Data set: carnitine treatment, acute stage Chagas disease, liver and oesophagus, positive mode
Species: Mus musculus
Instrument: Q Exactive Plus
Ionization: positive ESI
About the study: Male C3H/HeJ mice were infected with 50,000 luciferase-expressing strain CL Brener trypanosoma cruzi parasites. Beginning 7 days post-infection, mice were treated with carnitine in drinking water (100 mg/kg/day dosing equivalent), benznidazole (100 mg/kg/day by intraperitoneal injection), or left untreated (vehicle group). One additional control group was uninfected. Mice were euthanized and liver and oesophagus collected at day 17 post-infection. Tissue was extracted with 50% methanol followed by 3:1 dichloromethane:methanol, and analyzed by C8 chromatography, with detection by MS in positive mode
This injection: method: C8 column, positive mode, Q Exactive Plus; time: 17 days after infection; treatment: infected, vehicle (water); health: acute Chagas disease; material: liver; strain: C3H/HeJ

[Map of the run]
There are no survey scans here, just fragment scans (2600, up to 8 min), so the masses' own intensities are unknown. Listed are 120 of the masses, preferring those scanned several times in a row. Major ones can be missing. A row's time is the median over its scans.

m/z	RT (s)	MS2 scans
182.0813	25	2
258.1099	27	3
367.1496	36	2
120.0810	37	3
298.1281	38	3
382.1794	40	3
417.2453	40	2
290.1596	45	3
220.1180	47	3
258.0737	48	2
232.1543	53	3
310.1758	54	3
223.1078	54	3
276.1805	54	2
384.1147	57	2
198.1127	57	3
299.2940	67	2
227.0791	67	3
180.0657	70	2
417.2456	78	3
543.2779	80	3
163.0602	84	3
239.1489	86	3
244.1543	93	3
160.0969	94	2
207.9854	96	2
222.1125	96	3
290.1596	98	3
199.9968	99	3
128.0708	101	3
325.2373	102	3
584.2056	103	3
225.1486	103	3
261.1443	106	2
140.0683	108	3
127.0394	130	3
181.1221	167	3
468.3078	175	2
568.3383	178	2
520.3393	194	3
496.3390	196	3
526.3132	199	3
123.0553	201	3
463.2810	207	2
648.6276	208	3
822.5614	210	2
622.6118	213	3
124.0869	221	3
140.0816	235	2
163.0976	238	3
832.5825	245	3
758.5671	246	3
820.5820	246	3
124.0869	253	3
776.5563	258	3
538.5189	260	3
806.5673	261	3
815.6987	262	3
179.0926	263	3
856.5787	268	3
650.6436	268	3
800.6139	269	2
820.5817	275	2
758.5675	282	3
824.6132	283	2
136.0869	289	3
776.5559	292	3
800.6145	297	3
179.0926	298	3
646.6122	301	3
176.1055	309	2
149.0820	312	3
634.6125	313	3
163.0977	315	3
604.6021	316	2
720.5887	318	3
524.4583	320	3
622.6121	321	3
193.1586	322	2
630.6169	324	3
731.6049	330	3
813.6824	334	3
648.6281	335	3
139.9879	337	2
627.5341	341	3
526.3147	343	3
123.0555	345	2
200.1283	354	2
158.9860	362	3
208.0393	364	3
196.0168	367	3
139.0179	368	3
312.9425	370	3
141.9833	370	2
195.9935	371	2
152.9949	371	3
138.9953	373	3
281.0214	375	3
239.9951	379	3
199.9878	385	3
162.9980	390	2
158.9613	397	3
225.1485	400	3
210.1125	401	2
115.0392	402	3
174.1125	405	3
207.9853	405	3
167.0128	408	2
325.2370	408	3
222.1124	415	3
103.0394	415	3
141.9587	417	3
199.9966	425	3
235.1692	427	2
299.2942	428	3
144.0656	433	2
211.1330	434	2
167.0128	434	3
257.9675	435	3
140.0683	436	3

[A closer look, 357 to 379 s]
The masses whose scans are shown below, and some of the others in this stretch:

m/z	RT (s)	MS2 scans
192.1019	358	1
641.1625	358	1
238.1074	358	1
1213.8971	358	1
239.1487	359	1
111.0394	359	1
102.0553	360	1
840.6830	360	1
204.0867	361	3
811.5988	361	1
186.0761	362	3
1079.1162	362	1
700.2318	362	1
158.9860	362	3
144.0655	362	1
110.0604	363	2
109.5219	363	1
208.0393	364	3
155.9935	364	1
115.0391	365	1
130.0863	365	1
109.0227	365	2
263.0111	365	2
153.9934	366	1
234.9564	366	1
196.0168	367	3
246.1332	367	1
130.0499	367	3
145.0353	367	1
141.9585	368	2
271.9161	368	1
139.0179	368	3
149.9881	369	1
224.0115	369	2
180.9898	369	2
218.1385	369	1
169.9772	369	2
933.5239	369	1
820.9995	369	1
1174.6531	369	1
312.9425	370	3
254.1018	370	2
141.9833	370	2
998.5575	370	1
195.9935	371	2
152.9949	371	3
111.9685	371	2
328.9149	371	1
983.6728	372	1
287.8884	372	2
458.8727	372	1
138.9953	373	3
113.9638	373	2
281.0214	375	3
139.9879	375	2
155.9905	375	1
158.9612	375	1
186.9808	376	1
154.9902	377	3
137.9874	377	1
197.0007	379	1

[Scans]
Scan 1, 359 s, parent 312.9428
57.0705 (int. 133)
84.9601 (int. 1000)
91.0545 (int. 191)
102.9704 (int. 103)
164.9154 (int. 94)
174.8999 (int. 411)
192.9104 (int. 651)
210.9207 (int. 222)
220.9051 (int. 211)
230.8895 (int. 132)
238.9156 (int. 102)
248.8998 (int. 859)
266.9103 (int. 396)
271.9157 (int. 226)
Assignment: Reads as inorganic or metal-containing ion. Confidence 0.80.

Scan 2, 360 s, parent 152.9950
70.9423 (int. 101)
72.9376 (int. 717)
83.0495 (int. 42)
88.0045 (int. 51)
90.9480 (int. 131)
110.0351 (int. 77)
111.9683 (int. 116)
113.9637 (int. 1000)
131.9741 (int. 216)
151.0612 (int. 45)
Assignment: Reads as inorganic or metal-containing ion. Confidence 0.80.

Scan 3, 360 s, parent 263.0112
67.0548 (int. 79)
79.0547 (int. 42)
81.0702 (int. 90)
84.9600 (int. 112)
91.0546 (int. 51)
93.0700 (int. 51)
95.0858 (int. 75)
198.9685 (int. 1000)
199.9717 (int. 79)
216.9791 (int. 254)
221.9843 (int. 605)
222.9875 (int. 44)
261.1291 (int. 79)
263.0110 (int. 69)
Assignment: Likely iron adduct ion: FeC10H11N2O3+. Confidence 0.66.

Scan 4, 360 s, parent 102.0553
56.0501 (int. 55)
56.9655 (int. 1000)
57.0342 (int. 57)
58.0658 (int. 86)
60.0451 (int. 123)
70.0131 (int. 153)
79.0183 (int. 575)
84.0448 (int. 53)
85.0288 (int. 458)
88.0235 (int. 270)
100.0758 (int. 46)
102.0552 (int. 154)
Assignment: Tentative composition C4H8NO2+. Much of the strong signal is not assigned to this ion.

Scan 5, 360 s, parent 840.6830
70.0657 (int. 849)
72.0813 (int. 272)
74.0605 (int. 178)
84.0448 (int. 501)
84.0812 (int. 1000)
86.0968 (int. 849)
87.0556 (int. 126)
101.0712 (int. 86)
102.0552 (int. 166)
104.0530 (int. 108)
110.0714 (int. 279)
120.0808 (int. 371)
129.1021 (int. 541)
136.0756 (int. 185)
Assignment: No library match. Formula: undetermined. Fragments with one fitting formula: 120.0808 C8H10N+, 110.0714 C5H8N3+, 102.0552 C4H8NO2+, 101.0712 C4H9N2O+, 87.0556 C3H7N2O+, 86.0968 C5H12N+, 84.0812 C5H10N+, 84.0448 C4H6NO+, 74.0605 C3H8NO+, 72.0813 C4H10N+, 70.0657 C4H8N+.

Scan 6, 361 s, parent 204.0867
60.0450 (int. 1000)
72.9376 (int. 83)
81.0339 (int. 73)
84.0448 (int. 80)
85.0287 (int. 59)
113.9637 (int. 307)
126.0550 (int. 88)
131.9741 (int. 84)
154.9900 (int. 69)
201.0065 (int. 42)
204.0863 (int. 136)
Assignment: Composition C8H14NO5+; not identified further. This scan alone may not settle the call. Confidence 0.92.
Peak formulas, by exact mass: m/z 60.0450 C2H6NO+; m/z 81.0339 C5H5O+; m/z 84.0448 C4H6NO+; m/z 85.0287 C4H5O2+; m/z 126.0550 C6H8NO2+ loss of C2H6O3; m/z 204.0863 C8H14NO5+ (precursor)
Candidates, with the chance of each: N-Acetyl-glucopyranosylamine, CC(=O)NC1OC(CO)C(O)C(O)C1O as [M+H-H2O]+, p=0.06; CC1=NC2C(O1)OC(CO)C(O)C2O as [M+H]+, p=0.03; CC(=O)NC1C2OCC(O2)C(O)C1O as [M+H]+, p=0.03; something else, p=0.88

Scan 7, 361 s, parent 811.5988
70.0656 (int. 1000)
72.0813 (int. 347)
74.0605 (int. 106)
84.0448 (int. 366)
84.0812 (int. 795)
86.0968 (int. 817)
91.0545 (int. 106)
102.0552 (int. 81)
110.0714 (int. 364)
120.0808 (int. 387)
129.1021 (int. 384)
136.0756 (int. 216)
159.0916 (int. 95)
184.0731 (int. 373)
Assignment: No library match. Formula: undetermined. Fragments with one fitting formula: 159.0916 C10H11N2+, 120.0808 C8H10N+, 110.0714 C5H8N3+, 102.0552 C4H8NO2+, 91.0545 C7H7+, 86.0968 C5H12N+, 84.0812 C5H10N+, 84.0448 C4H6NO+, 74.0605 C3H8NO+, 72.0813 C4H10N+, 70.0656 C4H8N+.

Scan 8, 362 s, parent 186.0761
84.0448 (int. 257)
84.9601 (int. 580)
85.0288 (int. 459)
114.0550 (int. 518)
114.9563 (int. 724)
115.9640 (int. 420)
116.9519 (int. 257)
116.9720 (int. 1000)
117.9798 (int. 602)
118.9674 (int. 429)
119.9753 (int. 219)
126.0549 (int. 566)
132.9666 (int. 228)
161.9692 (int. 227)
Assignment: Tentative composition C8H12NO4+. Another ion of the same compound would help confirm this. Much of the strong signal is not assigned to this ion.

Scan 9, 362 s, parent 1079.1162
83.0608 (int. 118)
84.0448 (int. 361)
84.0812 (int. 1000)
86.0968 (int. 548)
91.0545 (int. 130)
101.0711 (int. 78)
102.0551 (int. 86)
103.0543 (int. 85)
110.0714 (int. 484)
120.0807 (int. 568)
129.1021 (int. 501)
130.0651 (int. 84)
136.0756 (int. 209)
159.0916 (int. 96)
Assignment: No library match. Formula: undetermined. Fragments with one fitting formula: 159.0916 C10H11N2+, 130.0651 C9H8N+, 120.0807 C8H10N+, 110.0714 C5H8N3+, 103.0543 C8H7+, 102.0551 C4H8NO2+, 101.0711 C4H9N2O+, 91.0545 C7H7+, 86.0968 C5H12N+, 84.0812 C5H10N+, 84.0448 C4H6NO+, 83.0608 C4H7N2+.

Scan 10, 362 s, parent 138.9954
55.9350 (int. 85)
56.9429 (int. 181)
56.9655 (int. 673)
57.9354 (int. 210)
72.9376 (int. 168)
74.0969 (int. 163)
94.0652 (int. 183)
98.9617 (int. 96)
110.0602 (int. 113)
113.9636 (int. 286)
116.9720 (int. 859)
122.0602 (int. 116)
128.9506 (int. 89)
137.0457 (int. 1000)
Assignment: Reads as inorganic or metal-containing ion. This scan alone may not settle the call. Confidence 0.78.

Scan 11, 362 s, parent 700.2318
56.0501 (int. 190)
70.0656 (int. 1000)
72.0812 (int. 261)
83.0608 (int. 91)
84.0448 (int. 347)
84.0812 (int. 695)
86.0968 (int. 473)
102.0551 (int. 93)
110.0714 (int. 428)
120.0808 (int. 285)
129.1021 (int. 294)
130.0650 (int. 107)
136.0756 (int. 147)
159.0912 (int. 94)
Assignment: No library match. Formula: undetermined. Fragments with one fitting formula: 159.0912 C10H11N2+, 130.0650 C9H8N+, 120.0808 C8H10N+, 110.0714 C5H8N3+, 102.0551 C4H8NO2+, 86.0968 C5H12N+, 84.0812 C5H10N+, 84.0448 C4H6NO+, 83.0608 C4H7N2+, 72.0812 C4H10N+, 70.0656 C4H8N+, 56.0501 C3H6N+.

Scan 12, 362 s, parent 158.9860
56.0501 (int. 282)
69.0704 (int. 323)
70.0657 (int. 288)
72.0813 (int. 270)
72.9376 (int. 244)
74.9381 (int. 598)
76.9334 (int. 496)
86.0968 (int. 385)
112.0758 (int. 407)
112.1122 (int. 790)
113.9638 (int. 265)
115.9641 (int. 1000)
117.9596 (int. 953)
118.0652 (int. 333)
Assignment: Reads as inorganic or metal-containing ion. This scan alone may not settle the call. Confidence 0.78.

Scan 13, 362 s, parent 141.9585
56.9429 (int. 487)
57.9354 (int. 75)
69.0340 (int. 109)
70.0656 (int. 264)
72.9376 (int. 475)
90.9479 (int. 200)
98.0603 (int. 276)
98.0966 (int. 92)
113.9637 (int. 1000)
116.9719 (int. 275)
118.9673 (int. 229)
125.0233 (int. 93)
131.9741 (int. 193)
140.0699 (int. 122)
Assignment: Likely iron adduct ion: FeC3H4NO2+. Confidence 0.97.

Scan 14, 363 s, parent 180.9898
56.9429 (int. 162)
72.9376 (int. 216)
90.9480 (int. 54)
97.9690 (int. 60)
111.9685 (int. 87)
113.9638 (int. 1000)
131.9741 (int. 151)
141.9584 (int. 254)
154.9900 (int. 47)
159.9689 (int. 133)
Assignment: Composition C6H6KO4+; not identified further. Another ion of the same compound would help confirm this. Much of the strong signal is not assigned to this ion.

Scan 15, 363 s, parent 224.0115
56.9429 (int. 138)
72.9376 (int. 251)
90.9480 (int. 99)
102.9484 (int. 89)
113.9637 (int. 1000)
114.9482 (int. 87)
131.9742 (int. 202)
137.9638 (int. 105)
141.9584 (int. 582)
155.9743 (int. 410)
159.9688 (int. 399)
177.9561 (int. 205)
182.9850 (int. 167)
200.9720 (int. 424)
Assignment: Reads as inorganic or metal-containing ion. Confidence 0.80.

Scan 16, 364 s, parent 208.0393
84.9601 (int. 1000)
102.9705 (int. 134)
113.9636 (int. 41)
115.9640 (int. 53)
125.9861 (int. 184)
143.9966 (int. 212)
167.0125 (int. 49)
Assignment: Likely calcium adduct ion: CaC7H10N3O2+. Confidence 0.80.

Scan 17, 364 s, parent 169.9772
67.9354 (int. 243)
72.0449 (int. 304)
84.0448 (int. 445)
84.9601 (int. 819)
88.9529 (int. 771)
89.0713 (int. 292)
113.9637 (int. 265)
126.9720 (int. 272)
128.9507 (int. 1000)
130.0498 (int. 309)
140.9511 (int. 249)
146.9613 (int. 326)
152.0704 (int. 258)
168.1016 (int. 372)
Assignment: Reads as inorganic or metal-containing ion. This scan alone may not settle the call. Confidence 0.78.

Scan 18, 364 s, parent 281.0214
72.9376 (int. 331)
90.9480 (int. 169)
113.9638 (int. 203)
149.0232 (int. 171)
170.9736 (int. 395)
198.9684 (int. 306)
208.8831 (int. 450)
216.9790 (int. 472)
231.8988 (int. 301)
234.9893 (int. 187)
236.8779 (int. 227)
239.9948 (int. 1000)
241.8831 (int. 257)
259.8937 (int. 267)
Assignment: Reads as inorganic or metal-containing ion. Confidence 0.80.

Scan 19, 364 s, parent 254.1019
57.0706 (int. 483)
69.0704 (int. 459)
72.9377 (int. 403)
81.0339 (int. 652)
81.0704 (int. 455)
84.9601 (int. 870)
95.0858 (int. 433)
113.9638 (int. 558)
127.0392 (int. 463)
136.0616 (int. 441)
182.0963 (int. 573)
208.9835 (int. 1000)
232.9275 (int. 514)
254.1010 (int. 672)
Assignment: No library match. Formula: undetermined. Fragments with one fitting formula: 95.0858 C7H11+, 81.0704 C6H9+, 81.0339 C5H5O+, 69.0704 C5H9+, 57.0706 C4H9+.

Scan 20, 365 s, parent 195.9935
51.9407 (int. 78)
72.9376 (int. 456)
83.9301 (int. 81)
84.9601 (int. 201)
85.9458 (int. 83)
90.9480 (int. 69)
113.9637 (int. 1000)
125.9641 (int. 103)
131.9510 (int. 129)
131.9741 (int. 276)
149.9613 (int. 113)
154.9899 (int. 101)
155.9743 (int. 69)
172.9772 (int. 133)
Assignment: Reads as inorganic or metal-containing ion. Confidence 0.80.

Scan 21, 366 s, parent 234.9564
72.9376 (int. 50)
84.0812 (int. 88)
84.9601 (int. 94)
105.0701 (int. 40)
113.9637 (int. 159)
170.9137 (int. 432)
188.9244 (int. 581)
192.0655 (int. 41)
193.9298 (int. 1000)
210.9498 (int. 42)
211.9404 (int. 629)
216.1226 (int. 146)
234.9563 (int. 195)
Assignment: Reads as inorganic or metal-containing ion. Confidence 0.80.

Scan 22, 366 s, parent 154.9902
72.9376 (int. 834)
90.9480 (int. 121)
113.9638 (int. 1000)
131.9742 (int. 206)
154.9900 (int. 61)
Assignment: Reads as inorganic or metal-containing ion. Confidence 0.80.

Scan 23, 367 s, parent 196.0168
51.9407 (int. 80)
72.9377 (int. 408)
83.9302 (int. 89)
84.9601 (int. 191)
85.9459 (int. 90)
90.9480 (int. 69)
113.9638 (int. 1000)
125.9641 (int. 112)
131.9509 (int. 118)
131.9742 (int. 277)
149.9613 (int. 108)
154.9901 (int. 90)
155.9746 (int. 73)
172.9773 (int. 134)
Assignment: Reads as inorganic or metal-containing ion. Confidence 0.80.

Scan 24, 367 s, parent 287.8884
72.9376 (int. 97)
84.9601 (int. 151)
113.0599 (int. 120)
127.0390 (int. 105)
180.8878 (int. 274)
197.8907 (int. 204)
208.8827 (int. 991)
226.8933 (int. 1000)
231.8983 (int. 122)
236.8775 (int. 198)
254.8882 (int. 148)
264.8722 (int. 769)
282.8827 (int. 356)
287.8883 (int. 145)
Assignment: Reads as inorganic or metal-containing ion. Confidence 0.80.

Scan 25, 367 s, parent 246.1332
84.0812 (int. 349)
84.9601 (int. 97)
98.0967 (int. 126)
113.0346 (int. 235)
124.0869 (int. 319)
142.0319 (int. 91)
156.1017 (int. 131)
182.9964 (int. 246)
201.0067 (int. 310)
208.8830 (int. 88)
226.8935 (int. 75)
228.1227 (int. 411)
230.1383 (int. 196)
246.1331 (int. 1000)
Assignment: Composition C11H20NO5+; not identified further. This scan alone may not settle the call.

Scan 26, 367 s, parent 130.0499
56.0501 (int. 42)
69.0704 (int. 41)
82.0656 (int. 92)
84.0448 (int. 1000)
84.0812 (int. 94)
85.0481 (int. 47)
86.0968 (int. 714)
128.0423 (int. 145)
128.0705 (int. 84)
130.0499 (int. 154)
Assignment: [M+H]+ of C5H7NO3; probably Pyroglutamic acid, O=C1CCC(C(=O)O)N1 or a near isomer. Confidence 0.76. Class: Carboxylic acids and derivatives.
Peak formulas, by exact mass: m/z 56.0501 C3H6N+ loss of C2H2O3; m/z 84.0448 C4H6NO+ loss of CH2O2; m/z 130.0499 C5H8NO3+ (precursor)
Candidates for C5H7NO3 [M+H]+, with the chance of each: Pyroglutamic acid, O=C1CCC(C(=O)O)N1, p=0.41; 4-hydroxy-2,3-dihydro-1H-pyrrole-2-carboxylic acid, O=C(O)C1CC(O)=CN1, p=0.03; something else, p=0.56

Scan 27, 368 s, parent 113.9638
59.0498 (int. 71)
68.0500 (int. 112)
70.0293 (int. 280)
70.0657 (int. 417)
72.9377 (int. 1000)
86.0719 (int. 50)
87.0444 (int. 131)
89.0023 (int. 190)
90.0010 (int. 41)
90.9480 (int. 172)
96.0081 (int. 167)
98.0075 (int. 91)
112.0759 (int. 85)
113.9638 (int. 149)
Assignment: Likely iron adduct ion: FeC2H4NO+. This scan alone may not settle the call. Confidence 0.95.

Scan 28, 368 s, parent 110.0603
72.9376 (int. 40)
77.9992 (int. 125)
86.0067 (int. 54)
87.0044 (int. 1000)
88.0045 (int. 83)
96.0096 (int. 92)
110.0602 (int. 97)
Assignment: Composition C6H8NO+; not identified further. This scan alone may not settle the call. Much of the strong signal is not assigned to this ion.

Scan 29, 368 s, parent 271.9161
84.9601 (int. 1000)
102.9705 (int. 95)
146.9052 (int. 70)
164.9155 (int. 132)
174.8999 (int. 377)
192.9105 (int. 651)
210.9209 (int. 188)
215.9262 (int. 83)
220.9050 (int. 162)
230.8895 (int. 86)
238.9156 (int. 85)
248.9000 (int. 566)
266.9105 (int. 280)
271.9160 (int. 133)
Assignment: Reads as inorganic or metal-containing ion. Confidence 0.80.

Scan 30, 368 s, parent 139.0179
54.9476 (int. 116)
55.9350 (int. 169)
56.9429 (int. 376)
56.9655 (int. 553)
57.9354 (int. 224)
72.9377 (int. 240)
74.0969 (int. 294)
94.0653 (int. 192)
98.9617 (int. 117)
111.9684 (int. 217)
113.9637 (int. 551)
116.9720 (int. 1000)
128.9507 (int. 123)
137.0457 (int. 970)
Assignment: Reads as inorganic or metal-containing ion. This scan alone may not settle the call. Confidence 0.78.

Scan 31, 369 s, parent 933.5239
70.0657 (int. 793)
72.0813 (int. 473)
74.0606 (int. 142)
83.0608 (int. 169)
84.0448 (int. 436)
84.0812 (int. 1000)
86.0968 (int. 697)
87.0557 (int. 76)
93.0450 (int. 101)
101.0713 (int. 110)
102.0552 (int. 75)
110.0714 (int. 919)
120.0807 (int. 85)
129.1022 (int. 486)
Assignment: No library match. Formula: undetermined. Fragments with one fitting formula: 120.0807 C8H10N+, 110.0714 C5H8N3+, 102.0552 C4H8NO2+, 101.0713 C4H9N2O+, 93.0450 C5H5N2+, 87.0557 C3H7N2O+, 86.0968 C5H12N+, 84.0812 C5H10N+, 84.0448 C4H6NO+, 83.0608 C4H7N2+, 74.0606 C3H8NO+, 72.0813 C4H10N+, 70.0657 C4H8N+.

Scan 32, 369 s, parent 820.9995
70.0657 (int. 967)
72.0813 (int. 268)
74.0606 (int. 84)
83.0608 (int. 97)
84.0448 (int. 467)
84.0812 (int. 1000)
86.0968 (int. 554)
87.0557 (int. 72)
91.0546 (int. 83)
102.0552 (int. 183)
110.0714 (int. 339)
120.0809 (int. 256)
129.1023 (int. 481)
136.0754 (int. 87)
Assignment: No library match. Formula: undetermined. Fragments with one fitting formula: 120.0809 C8H10N+, 110.0714 C5H8N3+, 102.0552 C4H8NO2+, 91.0546 C7H7+, 87.0557 C3H7N2O+, 86.0968 C5H12N+, 84.0812 C5H10N+, 84.0448 C4H6NO+, 83.0608 C4H7N2+, 74.0606 C3H8NO+, 72.0813 C4H10N+, 70.0657 C4H8N+.

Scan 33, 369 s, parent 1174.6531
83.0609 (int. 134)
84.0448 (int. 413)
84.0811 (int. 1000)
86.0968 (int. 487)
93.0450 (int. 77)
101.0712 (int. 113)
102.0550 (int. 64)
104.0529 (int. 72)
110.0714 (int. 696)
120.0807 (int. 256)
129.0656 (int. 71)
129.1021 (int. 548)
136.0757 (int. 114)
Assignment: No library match. Formula: undetermined. Fragments with one fitting formula: 129.0656 C5H9N2O2+, 120.0807 C8H10N+, 110.0714 C5H8N3+, 102.0550 C4H8NO2+, 101.0712 C4H9N2O+, 93.0450 C5H5N2+, 86.0968 C5H12N+, 84.0811 C5H10N+, 84.0448 C4H6NO+, 83.0609 C4H7N2+.

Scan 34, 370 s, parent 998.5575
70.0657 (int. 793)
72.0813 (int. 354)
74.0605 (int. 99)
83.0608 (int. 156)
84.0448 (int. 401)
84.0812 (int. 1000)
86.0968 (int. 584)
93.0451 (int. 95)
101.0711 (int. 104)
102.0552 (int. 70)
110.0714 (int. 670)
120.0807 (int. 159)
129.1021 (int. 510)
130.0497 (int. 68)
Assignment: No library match. Formula: undetermined. Fragments with one fitting formula: 130.0497 C5H8NO3+, 120.0807 C8H10N+, 110.0714 C5H8N3+, 102.0552 C4H8NO2+, 101.0711 C4H9N2O+, 93.0451 C5H5N2+, 86.0968 C5H12N+, 84.0812 C5H10N+, 84.0448 C4H6NO+, 83.0608 C4H7N2+, 74.0605 C3H8NO+, 72.0813 C4H10N+, 70.0657 C4H8N+.

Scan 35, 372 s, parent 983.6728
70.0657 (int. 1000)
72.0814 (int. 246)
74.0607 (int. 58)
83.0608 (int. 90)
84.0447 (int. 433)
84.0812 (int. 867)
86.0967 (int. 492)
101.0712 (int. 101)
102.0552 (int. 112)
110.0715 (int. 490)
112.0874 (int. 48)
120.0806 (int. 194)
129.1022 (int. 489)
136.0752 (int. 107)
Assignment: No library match. Formula: undetermined. Fragments with one fitting formula: 120.0806 C8H10N+, 110.0715 C5H8N3+, 102.0552 C4H8NO2+, 101.0712 C4H9N2O+, 86.0967 C5H12N+, 84.0812 C5H10N+, 84.0447 C4H6NO+, 83.0608 C4H7N2+, 74.0607 C3H8NO+, 72.0814 C4H10N+, 70.0657 C4H8N+.

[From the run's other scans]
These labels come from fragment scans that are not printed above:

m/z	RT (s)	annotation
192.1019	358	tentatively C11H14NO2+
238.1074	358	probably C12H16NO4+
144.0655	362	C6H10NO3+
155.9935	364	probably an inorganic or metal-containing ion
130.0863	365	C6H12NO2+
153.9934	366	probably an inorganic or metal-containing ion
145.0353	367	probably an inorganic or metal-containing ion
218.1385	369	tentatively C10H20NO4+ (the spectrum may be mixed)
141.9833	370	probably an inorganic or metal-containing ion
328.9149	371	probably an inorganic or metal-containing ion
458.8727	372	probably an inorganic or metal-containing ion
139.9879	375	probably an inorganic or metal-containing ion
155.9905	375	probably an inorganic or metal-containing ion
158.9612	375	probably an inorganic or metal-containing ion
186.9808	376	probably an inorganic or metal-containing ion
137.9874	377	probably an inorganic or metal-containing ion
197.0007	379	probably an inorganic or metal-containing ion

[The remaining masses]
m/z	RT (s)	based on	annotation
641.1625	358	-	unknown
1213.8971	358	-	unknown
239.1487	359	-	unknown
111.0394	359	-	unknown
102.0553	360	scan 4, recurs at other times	tentatively C4H8NO2+ (the spectrum may be mixed) (perhaps background, or a peak's tail)
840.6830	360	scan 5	unknown
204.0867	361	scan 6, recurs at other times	probably C8H14NO5+ (perhaps background, or a peak's tail)
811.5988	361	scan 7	unknown
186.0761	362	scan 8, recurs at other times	tentatively C8H12NO4+ (the spectrum may be mixed) (perhaps background, or a peak's tail)
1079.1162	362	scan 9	unknown
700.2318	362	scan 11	unknown
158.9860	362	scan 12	probably an inorganic or metal-containing ion
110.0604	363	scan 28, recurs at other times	probably C6H8NO+ (the spectrum may be mixed) (perhaps background, or a peak's tail)
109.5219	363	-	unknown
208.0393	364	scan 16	probably a calcium adduct ion
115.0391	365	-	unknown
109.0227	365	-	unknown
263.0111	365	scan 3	probably an iron adduct ion
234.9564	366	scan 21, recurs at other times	probably an inorganic or metal-containing ion (perhaps background, or a peak's tail)
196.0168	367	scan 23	probably an inorganic or metal-containing ion
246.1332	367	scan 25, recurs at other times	probably C11H20NO5+ (perhaps background, or a peak's tail)
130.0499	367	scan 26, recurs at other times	likely Pyroglutamic acid or an isomer, C5H7NO3 [M+H]+ (perhaps background, or a peak's tail)
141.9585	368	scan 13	probably an iron adduct ion
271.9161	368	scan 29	probably an inorganic or metal-containing ion
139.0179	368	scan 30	probably an inorganic or metal-containing ion
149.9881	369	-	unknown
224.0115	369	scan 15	probably an inorganic or metal-containing ion
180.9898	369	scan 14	probably C6H6KO4+ (the spectrum may be mixed)
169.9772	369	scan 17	probably an inorganic or metal-containing ion
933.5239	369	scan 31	unknown
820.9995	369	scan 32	unknown
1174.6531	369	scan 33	unknown
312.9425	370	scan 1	probably an inorganic or metal-containing ion
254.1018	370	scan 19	unknown
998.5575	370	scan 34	unknown
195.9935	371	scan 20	probably an inorganic or metal-containing ion
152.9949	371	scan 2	probably an inorganic or metal-containing ion
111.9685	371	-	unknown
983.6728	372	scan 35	unknown
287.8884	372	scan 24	probably an inorganic or metal-containing ion
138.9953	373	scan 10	probably an inorganic or metal-containing ion
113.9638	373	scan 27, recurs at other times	probably an iron adduct ion (perhaps background, or a peak's tail)
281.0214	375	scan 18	probably an inorganic or metal-containing ion
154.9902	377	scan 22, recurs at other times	probably an inorganic or metal-containing ion (perhaps background, or a peak's tail)